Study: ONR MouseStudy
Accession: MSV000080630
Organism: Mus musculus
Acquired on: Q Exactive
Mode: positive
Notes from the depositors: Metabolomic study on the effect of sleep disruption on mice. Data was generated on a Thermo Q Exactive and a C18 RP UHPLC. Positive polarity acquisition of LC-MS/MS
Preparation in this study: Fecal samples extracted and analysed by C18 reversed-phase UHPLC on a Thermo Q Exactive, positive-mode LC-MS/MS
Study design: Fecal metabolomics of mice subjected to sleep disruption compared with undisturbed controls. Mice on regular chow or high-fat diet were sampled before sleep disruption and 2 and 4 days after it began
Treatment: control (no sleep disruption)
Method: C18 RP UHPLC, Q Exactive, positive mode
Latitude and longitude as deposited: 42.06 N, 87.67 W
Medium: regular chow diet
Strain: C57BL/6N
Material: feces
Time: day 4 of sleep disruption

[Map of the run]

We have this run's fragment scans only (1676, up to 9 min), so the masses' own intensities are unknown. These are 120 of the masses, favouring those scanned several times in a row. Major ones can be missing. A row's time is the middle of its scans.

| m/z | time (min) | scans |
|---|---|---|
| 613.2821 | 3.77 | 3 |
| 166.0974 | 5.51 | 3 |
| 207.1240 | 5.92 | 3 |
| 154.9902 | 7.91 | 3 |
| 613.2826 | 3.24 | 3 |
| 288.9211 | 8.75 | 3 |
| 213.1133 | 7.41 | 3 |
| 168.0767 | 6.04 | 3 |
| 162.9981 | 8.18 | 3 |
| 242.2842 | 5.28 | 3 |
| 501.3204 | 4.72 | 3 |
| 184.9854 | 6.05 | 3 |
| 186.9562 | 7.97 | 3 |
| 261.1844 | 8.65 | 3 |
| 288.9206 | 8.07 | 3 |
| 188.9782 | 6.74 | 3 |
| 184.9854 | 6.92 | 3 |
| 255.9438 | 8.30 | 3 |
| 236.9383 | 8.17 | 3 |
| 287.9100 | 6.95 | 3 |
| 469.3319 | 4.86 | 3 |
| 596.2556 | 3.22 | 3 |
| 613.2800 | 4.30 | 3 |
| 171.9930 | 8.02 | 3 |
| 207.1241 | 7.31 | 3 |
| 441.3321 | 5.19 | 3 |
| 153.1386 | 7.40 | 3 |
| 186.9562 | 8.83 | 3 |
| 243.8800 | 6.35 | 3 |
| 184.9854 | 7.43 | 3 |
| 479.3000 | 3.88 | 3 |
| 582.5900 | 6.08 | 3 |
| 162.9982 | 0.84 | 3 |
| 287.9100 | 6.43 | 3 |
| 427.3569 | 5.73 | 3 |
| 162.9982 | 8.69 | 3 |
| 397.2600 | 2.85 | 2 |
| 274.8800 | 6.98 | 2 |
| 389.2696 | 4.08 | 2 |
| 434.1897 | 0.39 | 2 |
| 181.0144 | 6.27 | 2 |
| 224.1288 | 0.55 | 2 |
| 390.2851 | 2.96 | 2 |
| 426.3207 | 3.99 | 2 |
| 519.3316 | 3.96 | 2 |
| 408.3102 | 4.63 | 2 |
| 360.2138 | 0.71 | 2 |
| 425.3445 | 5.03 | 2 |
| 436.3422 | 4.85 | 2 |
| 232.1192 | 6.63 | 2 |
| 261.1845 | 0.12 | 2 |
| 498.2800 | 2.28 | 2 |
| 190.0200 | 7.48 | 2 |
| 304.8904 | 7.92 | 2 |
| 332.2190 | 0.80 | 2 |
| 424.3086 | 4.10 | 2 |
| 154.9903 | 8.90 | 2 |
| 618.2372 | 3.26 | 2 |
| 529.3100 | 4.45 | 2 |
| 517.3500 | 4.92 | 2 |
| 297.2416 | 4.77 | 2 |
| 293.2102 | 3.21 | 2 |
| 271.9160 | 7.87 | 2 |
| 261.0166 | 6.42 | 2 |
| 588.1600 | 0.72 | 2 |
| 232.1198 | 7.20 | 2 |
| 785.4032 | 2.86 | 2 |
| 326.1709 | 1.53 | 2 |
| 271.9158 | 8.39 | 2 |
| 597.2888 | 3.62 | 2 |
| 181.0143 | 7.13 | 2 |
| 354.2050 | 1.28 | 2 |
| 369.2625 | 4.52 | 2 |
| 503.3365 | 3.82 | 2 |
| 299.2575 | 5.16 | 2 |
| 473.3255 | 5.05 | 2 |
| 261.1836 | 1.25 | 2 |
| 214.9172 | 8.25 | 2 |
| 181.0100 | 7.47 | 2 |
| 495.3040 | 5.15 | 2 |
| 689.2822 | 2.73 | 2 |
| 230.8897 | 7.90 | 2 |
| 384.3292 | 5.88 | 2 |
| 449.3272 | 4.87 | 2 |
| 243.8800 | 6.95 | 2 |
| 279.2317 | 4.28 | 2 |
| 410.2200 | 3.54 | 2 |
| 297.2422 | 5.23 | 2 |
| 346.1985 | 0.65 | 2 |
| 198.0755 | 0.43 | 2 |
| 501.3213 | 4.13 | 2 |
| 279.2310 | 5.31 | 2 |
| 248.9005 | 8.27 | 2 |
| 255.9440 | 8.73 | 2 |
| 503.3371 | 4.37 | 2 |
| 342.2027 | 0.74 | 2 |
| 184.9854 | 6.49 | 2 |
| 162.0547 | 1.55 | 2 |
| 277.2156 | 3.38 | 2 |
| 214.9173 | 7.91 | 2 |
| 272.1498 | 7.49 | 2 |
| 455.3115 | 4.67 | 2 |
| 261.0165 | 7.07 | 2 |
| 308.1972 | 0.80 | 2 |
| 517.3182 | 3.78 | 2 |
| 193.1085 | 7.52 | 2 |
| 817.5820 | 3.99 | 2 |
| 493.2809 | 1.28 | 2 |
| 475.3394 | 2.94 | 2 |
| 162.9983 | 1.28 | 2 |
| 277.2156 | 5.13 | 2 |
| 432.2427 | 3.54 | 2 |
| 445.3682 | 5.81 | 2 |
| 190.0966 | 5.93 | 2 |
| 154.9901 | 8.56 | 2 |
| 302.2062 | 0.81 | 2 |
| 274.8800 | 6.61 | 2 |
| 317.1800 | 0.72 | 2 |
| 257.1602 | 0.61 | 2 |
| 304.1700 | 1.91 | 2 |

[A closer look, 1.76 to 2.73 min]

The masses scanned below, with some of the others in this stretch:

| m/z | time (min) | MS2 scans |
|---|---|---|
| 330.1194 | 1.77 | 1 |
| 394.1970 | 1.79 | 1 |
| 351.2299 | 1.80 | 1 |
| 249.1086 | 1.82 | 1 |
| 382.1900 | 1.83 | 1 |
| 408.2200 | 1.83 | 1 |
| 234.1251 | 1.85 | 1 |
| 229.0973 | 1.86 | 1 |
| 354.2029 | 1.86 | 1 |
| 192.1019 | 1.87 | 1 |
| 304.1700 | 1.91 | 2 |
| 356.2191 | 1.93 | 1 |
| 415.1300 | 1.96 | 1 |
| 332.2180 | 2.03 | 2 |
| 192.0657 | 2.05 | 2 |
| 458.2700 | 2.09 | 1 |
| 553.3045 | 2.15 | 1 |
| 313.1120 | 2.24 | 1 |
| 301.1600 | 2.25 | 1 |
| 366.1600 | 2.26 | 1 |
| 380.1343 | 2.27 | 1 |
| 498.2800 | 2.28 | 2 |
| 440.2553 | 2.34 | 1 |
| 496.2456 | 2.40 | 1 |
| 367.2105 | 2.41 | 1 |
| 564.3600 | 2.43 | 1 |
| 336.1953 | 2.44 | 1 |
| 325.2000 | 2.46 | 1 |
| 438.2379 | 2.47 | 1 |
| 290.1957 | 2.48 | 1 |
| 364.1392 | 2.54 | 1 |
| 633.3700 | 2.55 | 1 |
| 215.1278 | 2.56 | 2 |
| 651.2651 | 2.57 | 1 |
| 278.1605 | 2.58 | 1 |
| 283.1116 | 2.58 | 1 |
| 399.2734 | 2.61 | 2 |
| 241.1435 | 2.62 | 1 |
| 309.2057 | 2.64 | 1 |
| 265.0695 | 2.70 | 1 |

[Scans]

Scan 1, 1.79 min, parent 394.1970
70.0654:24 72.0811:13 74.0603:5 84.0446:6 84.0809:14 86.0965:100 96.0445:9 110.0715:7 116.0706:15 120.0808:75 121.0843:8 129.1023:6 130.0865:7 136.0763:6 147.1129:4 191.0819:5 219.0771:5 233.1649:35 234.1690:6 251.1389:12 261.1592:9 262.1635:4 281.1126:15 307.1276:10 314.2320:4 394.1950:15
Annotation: C19H28N3O6+; most likely C19H27N3O6 as [M+H]+. No structure assigned. Confidence 0.85.
Ranked candidates for C19H27N3O6 [M+H]+: Ile-Phe-Asp, CCC(C)C(N)C(=O)NC(Cc1ccccc1)C(=O)NC(CC(=O)O)C(=O)O, p=0.24; Leu-Phe-Asp, CC(C)CC(N)C(=O)NC(Cc1ccccc1)C(=O)NC(CC(=O)O)C(=O)O, p=0.05; other, p=0.71
Peaks: 394.1950 C19H28N3O6+ (precursor); 307.1276 C15H19N2O5+ loss of C4H9NO; 281.1126 C13H17N2O5+ loss of C6H11NO; 261.1592 C15H21N2O2+ loss of C4H7NO4; 251.1389 C13H19N2O3+ loss of C6H9NO3; 233.1649 C14H21N2O+ loss of C5H7NO5; 219.0771 C11H11N2O3+ loss of C8H17NO3; 191.0819 C10H11N2O2+; 147.1129 C6H15N2O2+; 136.0763 C8H10NO+; 130.0865 C6H12NO2+; 129.1023 C6H13N2O+; 120.0808 C8H10N+; 116.0706 C5H10NO2+; 110.0715 C5H8N3+; 96.0445 C5H6NO+; 86.0965 C5H12N+; 84.0809 C5H10N+; 84.0446 C4H6NO+; 74.0603 C3H8NO+; 72.0811 C4H10N+; 70.0654 C4H8N+

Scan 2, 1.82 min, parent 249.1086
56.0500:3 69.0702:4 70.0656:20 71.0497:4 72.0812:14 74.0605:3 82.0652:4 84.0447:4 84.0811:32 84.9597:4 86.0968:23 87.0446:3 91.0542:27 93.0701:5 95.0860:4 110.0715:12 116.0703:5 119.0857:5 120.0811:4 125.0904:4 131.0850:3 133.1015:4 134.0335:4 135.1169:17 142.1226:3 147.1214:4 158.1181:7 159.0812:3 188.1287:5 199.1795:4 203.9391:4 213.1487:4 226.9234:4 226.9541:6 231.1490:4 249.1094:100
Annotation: Low-mass fragments fit 135.1169 C10H15+, 133.1015 C10H13+, 119.0857 C9H11+, 116.0703 C5H10NO2+, 95.0860 C7H11+, 93.0701 C7H9+, 91.0542 C7H7+, 87.0446 C4H7O2+, 86.0968 C5H12N+, 84.0811 C5H10N+, 84.0447 C4H6NO+, 82.0652 C5H8N+, 74.0605 C3H8NO+, 72.0812 C4H10N+, 71.0497 C4H7O+, 70.0656 C4H8N+, 69.0702 C5H9+, 56.0500 C3H6N+. Tentative formulas, best first: C10H21N2OS2+ 0.24.

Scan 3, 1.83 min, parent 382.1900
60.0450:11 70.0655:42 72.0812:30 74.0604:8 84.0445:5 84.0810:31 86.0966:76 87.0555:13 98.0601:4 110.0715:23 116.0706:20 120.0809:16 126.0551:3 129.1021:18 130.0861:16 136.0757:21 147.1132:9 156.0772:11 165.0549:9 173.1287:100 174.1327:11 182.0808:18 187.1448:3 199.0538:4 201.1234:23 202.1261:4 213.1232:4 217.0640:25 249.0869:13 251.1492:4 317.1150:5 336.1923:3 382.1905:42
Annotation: Low-mass fragments fit 120.0809 C8H10N+, 116.0706 C5H10NO2+, 87.0555 C3H7N2O+, 86.0966 C5H12N+, 84.0810 C5H10N+, 84.0445 C4H6NO+, 74.0604 C3H8NO+, 72.0812 C4H10N+, 70.0655 C4H8N+, 60.0450 C2H6NO+.

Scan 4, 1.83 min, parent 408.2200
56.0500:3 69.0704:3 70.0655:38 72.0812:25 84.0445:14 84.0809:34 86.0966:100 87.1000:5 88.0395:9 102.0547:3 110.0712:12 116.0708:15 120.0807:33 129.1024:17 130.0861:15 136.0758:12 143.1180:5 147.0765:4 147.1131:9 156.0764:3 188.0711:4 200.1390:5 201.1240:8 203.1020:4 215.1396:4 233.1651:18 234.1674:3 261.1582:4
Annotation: Low-mass fragments fit 120.0807 C8H10N+, 116.0708 C5H10NO2+, 88.0395 C3H6NO2+, 86.0966 C5H12N+, 84.0809 C5H10N+, 84.0445 C4H6NO+, 72.0812 C4H10N+, 70.0655 C4H8N+.

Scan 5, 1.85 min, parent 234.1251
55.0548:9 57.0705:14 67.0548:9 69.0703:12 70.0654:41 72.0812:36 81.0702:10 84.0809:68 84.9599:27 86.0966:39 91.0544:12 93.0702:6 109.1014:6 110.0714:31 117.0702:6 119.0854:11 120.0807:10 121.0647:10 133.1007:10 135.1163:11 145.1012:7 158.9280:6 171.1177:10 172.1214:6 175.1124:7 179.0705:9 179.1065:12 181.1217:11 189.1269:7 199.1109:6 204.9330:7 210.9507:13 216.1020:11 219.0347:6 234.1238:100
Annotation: Low-mass fragments fit 171.1177 C13H15+, 145.1012 C11H13+, 135.1163 C10H15+, 133.1007 C10H13+, 120.0807 C8H10N+, 119.0854 C9H11+, 117.0702 C9H9+, 109.1014 C8H13+, 93.0702 C7H9+, 91.0544 C7H7+, 86.0966 C5H12N+, 84.0809 C5H10N+, 81.0702 C6H9+, 72.0812 C4H10N+, 70.0654 C4H8N+, 69.0703 C5H9+, 67.0548 C5H7+, 57.0705 C4H9+, 55.0548 C4H7+.

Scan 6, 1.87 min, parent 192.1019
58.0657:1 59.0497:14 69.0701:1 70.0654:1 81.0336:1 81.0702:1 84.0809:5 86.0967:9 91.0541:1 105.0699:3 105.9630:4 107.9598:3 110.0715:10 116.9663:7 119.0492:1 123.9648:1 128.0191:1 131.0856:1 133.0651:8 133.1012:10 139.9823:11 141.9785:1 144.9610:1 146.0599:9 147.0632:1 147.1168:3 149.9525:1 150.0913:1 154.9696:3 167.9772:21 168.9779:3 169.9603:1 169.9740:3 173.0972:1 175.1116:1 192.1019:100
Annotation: Ion formula C11H14NO2+; adduct and structure open.

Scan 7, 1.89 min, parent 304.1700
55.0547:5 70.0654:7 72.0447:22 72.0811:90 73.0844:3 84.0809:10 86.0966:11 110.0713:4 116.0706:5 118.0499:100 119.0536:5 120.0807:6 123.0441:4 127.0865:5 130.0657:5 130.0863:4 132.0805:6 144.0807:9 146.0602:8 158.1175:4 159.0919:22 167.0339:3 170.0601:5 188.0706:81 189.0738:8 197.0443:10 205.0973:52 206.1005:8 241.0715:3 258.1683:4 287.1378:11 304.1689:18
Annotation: Low-mass fragments fit 144.0807 C10H10N+, 132.0805 C9H10N+, 120.0807 C8H10N+, 118.0499 C4H8NO3+, 116.0706 C5H10NO2+, 86.0966 C5H12N+, 84.0809 C5H10N+, 72.0811 C4H10N+, 72.0447 C3H6NO+, 70.0654 C4H8N+, 55.0547 C4H7+.

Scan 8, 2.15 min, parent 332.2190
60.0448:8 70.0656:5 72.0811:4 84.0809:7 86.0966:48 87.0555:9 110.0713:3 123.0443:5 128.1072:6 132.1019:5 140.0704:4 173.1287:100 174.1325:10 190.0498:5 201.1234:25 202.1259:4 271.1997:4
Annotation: C15H30N3O5+; most likely C15H29N3O5 as [M+H]+. No structure assigned. Confidence 0.97. Class: Carboxylic acids and derivatives.
Ranked candidates for C15H29N3O5 [M+H]+: Ser-Ile-Ile, CCC(C)C(NC(=O)C(NC(=O)C(N)CO)C(C)CC)C(=O)O, p=0.16; Ser-Ile-Leu, CCC(C)C(NC(=O)C(N)CO)C(=O)NC(CC(C)C)C(=O)O, p=0.10; Ser-Leu-Leu, CC(C)CC(NC(=O)C(CC(C)C)NC(=O)C(N)CO)C(=O)O, p=0.04; Ser-Leu-Ile, CCC(C)C(NC(=O)C(CC(C)C)NC(=O)C(N)CO)C(=O)O, p=0.04; other, p=0.66
Peaks: 201.1234 C9H17N2O3+ loss of C6H13NO2; 173.1287 C8H17N2O2+ loss of C7H13NO3; 132.1019 C6H14NO2+; 128.1072 C7H14NO+; 123.0443 C7H7O2+; 87.0555 C3H7N2O+; 86.0966 C5H12N+; 84.0809 C5H10N+; 72.0811 C4H10N+; 70.0656 C4H8N+; 60.0448 C2H6NO+

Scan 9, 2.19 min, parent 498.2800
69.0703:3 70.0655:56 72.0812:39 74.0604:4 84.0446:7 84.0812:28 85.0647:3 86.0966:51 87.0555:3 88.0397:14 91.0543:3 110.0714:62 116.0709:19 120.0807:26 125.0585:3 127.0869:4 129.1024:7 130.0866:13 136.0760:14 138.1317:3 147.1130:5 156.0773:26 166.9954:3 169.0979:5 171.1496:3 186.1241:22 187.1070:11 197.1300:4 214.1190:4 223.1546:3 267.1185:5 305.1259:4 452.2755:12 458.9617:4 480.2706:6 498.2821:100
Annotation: Neutral losses: H2O to 480.2706, CH2O2 to 452.2755. Low-mass fragments fit 120.0807 C8H10N+, 116.0709 C5H10NO2+, 88.0397 C3H6NO2+, 87.0555 C3H7N2O+, 86.0966 C5H12N+, 84.0812 C5H10N+, 84.0446 C4H6NO+, 74.0604 C3H8NO+, 72.0812 C4H10N+, 70.0655 C4H8N+. Tentative formulas, best first: C24H40N3O8+ 0.49; C28H40N3O3S+ 0.09.

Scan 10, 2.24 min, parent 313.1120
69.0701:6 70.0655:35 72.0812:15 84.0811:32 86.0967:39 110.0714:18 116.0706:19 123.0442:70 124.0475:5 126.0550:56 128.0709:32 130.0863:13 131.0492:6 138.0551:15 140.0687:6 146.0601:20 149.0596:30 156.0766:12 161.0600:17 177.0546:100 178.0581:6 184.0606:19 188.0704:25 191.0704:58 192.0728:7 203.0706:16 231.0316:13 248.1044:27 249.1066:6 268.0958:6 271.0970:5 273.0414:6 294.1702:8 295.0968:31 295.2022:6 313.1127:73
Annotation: Low-mass fragments fit 116.0706 C5H10NO2+, 86.0967 C5H12N+, 84.0811 C5H10N+, 72.0812 C4H10N+, 70.0655 C4H8N+, 69.0701 C5H9+.

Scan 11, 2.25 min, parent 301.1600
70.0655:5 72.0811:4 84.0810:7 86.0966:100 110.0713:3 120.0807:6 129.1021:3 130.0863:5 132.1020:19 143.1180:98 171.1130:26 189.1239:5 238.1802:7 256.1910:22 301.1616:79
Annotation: Low-mass fragments fit 120.0807 C8H10N+, 86.0966 C5H12N+, 84.0810 C5H10N+, 70.0655 C4H8N+.

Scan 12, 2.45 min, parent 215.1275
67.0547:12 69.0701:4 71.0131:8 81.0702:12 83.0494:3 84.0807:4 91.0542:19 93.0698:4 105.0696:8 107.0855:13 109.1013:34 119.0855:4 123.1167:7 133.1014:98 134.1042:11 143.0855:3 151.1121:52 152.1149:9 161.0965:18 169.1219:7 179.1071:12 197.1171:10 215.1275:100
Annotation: Tentatively the lipid FA 11:2;O2 (C11H18O4, [M+H]+). Confidence 0.64.
Peaks: 215.1275 C11H19O4+ (precursor); 197.1171 C11H17O3+ loss of H2O; 179.1071 C11H15O2+ loss of 2 H2O; 169.1219 C10H17O2+ loss of CH2O2; 161.0965 C11H13O+ loss of 3 H2O; 151.1121 C10H15O+ loss of CH2O2 + H2O; 133.1014 C10H13+; 123.1167 C9H15+ loss of C2H4O4; 119.0855 C9H11+; 109.1013 C8H13+ loss of C3H6O4; 107.0855 C8H11+ loss of C3H8O4; 105.0696 C8H9+; 91.0542 C7H7+; 81.0702 C6H9+ loss of C5H10O4; 71.0131 C3H3O2+ loss of C8H16O2; 67.0547 C5H7+ loss of C6H12O4

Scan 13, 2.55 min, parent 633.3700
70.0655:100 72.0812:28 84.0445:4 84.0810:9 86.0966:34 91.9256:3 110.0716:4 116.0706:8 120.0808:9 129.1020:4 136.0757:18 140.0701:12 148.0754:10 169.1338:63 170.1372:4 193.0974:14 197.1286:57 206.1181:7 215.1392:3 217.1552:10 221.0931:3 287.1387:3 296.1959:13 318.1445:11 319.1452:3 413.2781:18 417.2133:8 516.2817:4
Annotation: Low-mass fragments fit 120.0808 C8H10N+, 116.0706 C5H10NO2+, 86.0966 C5H12N+, 84.0810 C5H10N+, 72.0812 C4H10N+, 70.0655 C4H8N+.

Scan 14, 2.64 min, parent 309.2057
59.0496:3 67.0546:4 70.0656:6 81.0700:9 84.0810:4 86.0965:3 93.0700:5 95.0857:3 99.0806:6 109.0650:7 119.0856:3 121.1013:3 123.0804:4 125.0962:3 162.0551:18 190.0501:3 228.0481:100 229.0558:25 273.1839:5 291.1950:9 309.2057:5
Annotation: Ion formula C18H29O4+; adduct and structure open. Much of the strong signal is not assigned to this ion.

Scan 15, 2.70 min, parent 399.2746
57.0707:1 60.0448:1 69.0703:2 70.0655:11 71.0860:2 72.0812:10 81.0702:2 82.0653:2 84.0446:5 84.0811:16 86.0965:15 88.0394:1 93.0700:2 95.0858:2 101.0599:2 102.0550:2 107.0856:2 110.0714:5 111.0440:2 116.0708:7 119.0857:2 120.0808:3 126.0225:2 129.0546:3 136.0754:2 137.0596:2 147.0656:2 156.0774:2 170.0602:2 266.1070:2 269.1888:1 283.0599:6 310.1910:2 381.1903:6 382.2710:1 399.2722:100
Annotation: Low-mass fragments fit 120.0808 C8H10N+, 119.0857 C9H11+, 116.0708 C5H10NO2+, 107.0856 C8H11+, 102.0550 C4H8NO2+, 95.0858 C7H11+, 93.0700 C7H9+, 88.0394 C3H6NO2+, 86.0965 C5H12N+, 84.0811 C5H10N+, 84.0446 C4H6NO+, 82.0653 C5H8N+, 81.0702 C6H9+, 72.0812 C4H10N+, 71.0860 C5H11+, 70.0655 C4H8N+, 69.0703 C5H9+, 60.0448 C2H6NO+, 57.0707 C4H9+.

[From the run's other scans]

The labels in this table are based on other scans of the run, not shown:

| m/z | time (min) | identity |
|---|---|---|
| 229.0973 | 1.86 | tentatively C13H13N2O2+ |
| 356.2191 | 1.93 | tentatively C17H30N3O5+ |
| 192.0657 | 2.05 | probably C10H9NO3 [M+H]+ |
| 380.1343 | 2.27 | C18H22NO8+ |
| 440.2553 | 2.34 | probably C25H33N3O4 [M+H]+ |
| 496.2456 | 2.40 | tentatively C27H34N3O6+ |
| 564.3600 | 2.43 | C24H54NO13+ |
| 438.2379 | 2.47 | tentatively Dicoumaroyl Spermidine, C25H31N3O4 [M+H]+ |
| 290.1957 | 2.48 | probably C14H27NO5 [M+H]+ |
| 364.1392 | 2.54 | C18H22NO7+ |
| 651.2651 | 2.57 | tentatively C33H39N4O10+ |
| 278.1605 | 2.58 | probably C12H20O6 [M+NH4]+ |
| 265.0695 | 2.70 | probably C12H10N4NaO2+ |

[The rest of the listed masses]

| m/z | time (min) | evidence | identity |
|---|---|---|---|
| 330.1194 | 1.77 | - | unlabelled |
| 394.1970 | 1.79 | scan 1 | probably C19H27N3O6 [M+H]+ |
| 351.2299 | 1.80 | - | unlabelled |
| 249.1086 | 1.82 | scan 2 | unlabelled |
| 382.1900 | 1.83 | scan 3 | unlabelled |
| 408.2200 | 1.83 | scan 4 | unlabelled |
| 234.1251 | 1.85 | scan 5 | unlabelled |
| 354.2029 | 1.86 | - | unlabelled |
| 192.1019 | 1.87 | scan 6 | probably C11H14NO2+ |
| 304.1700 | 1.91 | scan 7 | unlabelled |
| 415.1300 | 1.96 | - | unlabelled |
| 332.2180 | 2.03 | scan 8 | probably C15H29N3O5 [M+H]+ |
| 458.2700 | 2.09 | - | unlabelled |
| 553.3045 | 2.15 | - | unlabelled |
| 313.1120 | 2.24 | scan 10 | unlabelled |
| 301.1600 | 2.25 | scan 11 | unlabelled |
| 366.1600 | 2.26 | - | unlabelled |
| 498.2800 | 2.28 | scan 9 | unlabelled |
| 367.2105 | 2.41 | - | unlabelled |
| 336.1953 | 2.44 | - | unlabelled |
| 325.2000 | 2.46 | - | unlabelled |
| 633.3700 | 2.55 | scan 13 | unlabelled |
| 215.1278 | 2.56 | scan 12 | tentatively FA 11:2;O2, C11H18O4 [M+H]+ |
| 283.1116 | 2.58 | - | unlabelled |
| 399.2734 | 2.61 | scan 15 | unlabelled |
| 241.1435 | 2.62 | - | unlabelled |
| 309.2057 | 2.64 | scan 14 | probably C18H29O4+ (the spectrum may be mixed) |